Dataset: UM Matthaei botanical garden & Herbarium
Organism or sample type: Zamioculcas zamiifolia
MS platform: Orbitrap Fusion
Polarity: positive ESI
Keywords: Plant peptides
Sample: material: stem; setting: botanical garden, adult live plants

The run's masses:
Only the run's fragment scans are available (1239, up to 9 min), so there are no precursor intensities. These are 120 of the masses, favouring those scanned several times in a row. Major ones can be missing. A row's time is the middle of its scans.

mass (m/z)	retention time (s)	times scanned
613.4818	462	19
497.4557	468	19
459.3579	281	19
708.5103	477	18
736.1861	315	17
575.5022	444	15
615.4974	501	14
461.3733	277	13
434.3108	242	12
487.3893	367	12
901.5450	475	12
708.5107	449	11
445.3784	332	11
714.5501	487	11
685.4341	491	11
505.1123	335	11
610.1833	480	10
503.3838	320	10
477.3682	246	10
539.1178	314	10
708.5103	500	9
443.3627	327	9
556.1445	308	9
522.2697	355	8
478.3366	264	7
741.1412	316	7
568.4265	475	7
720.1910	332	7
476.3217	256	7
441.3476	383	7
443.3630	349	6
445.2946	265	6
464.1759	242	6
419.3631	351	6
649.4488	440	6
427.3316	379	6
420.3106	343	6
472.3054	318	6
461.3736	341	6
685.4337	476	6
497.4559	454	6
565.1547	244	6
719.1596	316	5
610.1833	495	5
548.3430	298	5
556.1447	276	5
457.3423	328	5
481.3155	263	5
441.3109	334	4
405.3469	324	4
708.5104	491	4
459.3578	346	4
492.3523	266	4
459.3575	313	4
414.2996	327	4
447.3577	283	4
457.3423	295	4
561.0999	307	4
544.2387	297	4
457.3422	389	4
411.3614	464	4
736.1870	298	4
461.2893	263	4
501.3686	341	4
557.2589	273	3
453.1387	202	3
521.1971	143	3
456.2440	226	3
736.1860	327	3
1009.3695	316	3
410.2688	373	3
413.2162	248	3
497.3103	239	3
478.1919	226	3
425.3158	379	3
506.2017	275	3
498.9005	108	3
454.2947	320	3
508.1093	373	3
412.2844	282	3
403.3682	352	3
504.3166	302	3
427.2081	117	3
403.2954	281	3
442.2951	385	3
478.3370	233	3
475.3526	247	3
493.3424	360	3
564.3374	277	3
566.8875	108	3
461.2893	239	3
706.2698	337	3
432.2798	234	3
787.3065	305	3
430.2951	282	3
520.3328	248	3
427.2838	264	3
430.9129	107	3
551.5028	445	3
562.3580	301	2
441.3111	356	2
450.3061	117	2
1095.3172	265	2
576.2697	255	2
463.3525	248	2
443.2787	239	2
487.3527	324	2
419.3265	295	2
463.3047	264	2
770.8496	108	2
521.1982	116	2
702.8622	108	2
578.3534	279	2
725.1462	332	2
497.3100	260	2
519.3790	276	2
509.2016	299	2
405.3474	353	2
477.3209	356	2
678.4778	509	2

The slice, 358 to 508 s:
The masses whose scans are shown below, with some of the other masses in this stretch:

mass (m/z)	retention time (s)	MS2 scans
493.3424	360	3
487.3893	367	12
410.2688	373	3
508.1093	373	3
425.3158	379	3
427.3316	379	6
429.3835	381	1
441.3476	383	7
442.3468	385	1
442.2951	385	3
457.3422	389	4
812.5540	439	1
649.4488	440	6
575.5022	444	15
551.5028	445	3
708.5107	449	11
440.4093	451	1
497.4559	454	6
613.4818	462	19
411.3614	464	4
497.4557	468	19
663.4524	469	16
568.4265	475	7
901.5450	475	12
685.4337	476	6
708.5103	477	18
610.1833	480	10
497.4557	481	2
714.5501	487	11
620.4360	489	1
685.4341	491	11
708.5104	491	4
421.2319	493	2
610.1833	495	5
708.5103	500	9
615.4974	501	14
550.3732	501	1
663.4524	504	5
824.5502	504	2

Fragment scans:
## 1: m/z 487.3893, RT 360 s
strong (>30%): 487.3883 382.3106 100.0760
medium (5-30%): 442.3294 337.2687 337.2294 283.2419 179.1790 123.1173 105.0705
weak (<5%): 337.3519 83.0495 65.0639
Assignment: Fragment formulas: 382.3106 C26H40NO+, 283.2419 C21H31+, 100.0760 C5H10NO+. Likely formula C30H50N2O3 ([M+H]+, ion C30H51N2O3+). (p = 0.92)

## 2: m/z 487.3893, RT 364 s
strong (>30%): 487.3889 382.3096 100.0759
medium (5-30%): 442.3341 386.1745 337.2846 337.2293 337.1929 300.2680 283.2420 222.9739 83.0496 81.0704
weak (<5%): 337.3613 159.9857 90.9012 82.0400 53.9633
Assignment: Assigned product ions: 382.3096 C26H40NO+, 300.2680 C21H34N+, 100.0759 C5H10NO+. Likely formula C30H50N2O3 ([M+H]+, ion C30H51N2O3+). (p = 0.91)

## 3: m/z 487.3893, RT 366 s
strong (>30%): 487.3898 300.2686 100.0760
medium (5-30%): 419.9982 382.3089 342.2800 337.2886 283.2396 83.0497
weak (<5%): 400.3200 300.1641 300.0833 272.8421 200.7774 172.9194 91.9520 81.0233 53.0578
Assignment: Peaks explained: 400.3200 C26H42NO2+, 337.2886 C25H37+, 300.2686 C21H34N+, 100.0760 C5H10NO+, 83.0497 C5H7O+. Likely formula C30H50N2O3 ([M+H]+, ion C30H51N2O3+). (p = 0.92)

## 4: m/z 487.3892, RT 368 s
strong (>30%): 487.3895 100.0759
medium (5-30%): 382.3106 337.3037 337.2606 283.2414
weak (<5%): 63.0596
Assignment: Likely formula C30H50N2O3 ([M+H]+, ion C30H51N2O3+). (p = 0.94). Likely class: Steroids and steroid derivatives.
Ranked candidates for C30H50N2O3 [M+H]+:
CC(=O)OC1C(NC(=O)C=C(C)C)CCC2(C)C3CCC4(C)C(CCC4C(C)N(C)C)C3CCC12: 0.13
CC(=O)OC1CC2(C)C(CCC3C2CCC2(C)C3CCC2C(C)N(C)C)CC1NC(=O)C=C(C)C: 0.06
CC=C(C)C(=O)NC1CCC2(C)C3CCC4(C)C(CCC4C(C)N(C)C)C3CCC2C1OC(C)=O: 0.04
CC(=O)OC1CC2C3CCC4CC(NC(=O)C=C(C)C)CCC4(C)C3CCC2(C)C1C(C)N(C)C: 0.04
none of these: 0.73

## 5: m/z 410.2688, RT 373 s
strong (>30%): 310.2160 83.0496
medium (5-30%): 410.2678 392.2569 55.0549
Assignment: Assigned product ions: 310.2160 C21H28NO+, 83.0496 C5H7O+. Composition C26H36NO3+; not identified further. (p = 0.98)

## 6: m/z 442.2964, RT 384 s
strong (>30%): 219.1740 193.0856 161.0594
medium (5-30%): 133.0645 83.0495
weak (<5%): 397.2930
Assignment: Fragments with one fitting formula: 133.0645 C9H9O+, 83.0495 C5H7O+.

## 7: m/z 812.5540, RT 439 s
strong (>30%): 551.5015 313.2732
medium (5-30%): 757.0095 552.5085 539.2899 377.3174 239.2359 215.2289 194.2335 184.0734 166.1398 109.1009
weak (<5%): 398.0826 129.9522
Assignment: Assigned product ions: 551.5015 C35H67O4+, 313.2732 C19H37O3+, 239.2359 C16H31O+, 109.1009 C8H13+. Lipid: SQDG 16:0_16:0 (C41H78O12S, [M+NH4]+).

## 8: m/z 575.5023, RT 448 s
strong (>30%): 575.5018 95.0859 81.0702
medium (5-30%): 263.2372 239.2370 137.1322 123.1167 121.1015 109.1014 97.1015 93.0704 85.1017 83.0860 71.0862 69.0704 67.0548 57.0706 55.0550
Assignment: Assigned product ions: 95.0859 C7H11+, 81.0702 C6H9+. Likely formula C37H68O5 ([M+H-H2O]+, ion C37H67O4+). (p = 0.94) Likely class: Glycerolipids.

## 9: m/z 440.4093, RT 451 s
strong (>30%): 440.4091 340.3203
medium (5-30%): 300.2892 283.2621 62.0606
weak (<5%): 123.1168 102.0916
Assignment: Peaks explained: 340.3203 C21H42NO2+, 300.2892 C18H38NO2+, 283.2621 C18H35O2+, 62.0606 C2H8NO+. Likely formula C27H53NO3 ([M+H]+, ion C27H54NO3+). (p = 0.96).
Ranked candidates for C27H53NO3 [M+H]+:
CCCCCCCCCCCCCCCC(=O)OCCN1C(C)(C)CC(O)CC1(C)C (in silico): 0.20
none of these: 0.80

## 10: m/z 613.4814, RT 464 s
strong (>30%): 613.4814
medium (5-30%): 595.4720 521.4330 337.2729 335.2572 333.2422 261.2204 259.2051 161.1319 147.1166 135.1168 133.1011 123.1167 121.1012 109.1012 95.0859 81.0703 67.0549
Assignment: Assigned product ions: 335.2572 C21H35O3+, 261.2204 C18H29O+, 95.0859 C7H11+, 81.0703 C6H9+. Likely formula C39H64O5 ([M+H]+, ion C39H65O5+). (p = 0.98)

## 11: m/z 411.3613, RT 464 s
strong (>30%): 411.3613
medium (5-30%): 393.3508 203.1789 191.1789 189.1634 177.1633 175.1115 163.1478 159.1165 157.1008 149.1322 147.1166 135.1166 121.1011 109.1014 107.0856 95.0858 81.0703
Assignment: Assigned ions: 393.3508 C29H45+, 175.1115 C12H15O+, 163.1478 C12H19+. Composition C29H47O+; not identified further. (p = 1.00)

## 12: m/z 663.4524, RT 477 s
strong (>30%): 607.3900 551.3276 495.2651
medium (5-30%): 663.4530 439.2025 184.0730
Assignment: Assigned ions: 607.3900 C38H56O4P+, 551.3276 C34H48O4P+, 495.2651 C30H40O4P+, 439.2025 C26H32O4P+. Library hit: Tris(2,4-di-tert-butylphenyl)phosphate; C42H63O4P; [M+H]+; CC(C)(C)c1ccc(OP(=O)(Oc2ccc(C(C)(C)C)cc2C(C)(C)C)Oc2ccc(C(C)(C)C)cc2C(C)(C)C)c(C(C)(C)C)c1.

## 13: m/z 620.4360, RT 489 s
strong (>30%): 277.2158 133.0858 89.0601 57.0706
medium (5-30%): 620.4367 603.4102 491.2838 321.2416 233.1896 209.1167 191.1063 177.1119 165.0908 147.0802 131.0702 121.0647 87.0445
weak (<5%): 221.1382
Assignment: Assigned ions: 277.2158 C18H29O2+, 233.1896 C16H25O+, 177.1119 C8H17O4+, 133.0858 C6H13O3+, 89.0601 C4H9O2+, 57.0706 C4H9+. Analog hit: Nonoxynol-9 | CCCCCCCCCc1ccc(OCCOCCOCCOCCOCCOCCOCCOCCOCCO)cc1 | [M+NH4]+ | delta -14.0157 | -CH2. So [M+NH4]+ of C32H58O10. Likely change: one CH2 fewer (demethylated form or lower homolog). The link is tentative.

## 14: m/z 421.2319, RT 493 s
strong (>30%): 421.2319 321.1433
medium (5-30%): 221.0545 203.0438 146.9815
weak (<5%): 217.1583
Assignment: Fragment formulas: 321.1433 C12H27NaO6P+, 221.0545 C6H15NaO5P+, 203.0438 C6H13NaO4P+, 146.9815 C2H5NaO4P+. Likely formula C18H39O7P ([M+Na]+, ion C18H39NaO7P+). (p = 1.00). Likely class: Organic phosphoric acids and derivatives.
Ranked candidates for C18H39O7P [M+Na]+:
Tri(butoxyethyl)phosphate, CCCCOCCOP(=O)(OCCOCCCC)OCCOCCCC: 0.17
none of these: 0.83

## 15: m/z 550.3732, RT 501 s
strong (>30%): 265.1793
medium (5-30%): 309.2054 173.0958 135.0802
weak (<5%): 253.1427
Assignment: Composition C31H52NO7+; not identified further. (p = 1.00) Likely class: Benzene and substituted derivatives.

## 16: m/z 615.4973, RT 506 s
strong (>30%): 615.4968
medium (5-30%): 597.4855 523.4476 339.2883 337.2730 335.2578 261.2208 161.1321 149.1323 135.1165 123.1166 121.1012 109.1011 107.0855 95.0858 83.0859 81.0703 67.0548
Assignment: Peaks explained: 337.2730 C21H37O3+, 261.2208 C18H29O+, 95.0858 C7H11+, 81.0703 C6H9+. Composition C39H67O5+; not identified further. (p = 0.99) Likely class: Glycerolipids.

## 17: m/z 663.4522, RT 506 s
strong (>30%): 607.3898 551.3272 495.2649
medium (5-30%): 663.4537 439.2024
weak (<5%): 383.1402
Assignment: Neutral losses: C4H8 (butene) to 607.3898. C42H63O4P, seen as [M+H]+. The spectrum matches Tris(2,4-di-tert-butylphenyl)phosphate, CC(C)(C)c1ccc(OP(=O)(Oc2ccc(C(C)(C)C)cc2C(C)(C)C)Oc2ccc(C(C)(C)C)cc2C(C)(C)C)c(C(C)(C)C)c1 (MSI level 2).

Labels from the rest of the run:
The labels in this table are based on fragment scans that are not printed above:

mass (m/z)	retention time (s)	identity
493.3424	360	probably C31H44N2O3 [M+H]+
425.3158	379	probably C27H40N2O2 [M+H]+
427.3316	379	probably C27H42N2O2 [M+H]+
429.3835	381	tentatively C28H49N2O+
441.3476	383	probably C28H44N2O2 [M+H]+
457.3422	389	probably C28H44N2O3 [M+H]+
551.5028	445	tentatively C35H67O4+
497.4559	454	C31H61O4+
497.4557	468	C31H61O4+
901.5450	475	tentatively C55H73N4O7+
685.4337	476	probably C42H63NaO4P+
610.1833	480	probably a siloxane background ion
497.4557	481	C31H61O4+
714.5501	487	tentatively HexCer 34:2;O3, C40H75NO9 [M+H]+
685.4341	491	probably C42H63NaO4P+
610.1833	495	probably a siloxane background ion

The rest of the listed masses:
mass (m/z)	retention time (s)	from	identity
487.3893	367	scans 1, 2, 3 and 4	probably C30H50N2O3 [M+H]+
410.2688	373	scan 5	C26H36NO3+
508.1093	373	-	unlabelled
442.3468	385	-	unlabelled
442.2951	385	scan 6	unlabelled
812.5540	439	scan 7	SQDG 16:0_16:0, C41H78O12S [M+NH4]+
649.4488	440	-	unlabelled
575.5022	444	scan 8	probably C37H68O5 [M+H-H2O]+
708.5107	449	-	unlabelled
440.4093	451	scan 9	probably C27H53NO3 [M+H]+
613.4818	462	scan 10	probably C39H64O5 [M+H]+
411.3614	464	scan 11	C29H47O+
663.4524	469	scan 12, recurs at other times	putatively Tris(2,4-di-tert-butylphenyl)phosphate, C42H63O4P [M+H]+, usually a lab contaminant (perhaps background, or a peak's tail)
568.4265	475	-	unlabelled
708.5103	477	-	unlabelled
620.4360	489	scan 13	probably C32H58O10 [M+NH4]+
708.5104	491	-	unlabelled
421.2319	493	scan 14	probably C18H39O7P [M+Na]+
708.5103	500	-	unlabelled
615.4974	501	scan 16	C39H67O5+
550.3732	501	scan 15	C31H52NO7+
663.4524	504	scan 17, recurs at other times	putatively Tris(2,4-di-tert-butylphenyl)phosphate, C42H63O4P [M+H]+, usually a lab contaminant (perhaps background, or a peak's tail)
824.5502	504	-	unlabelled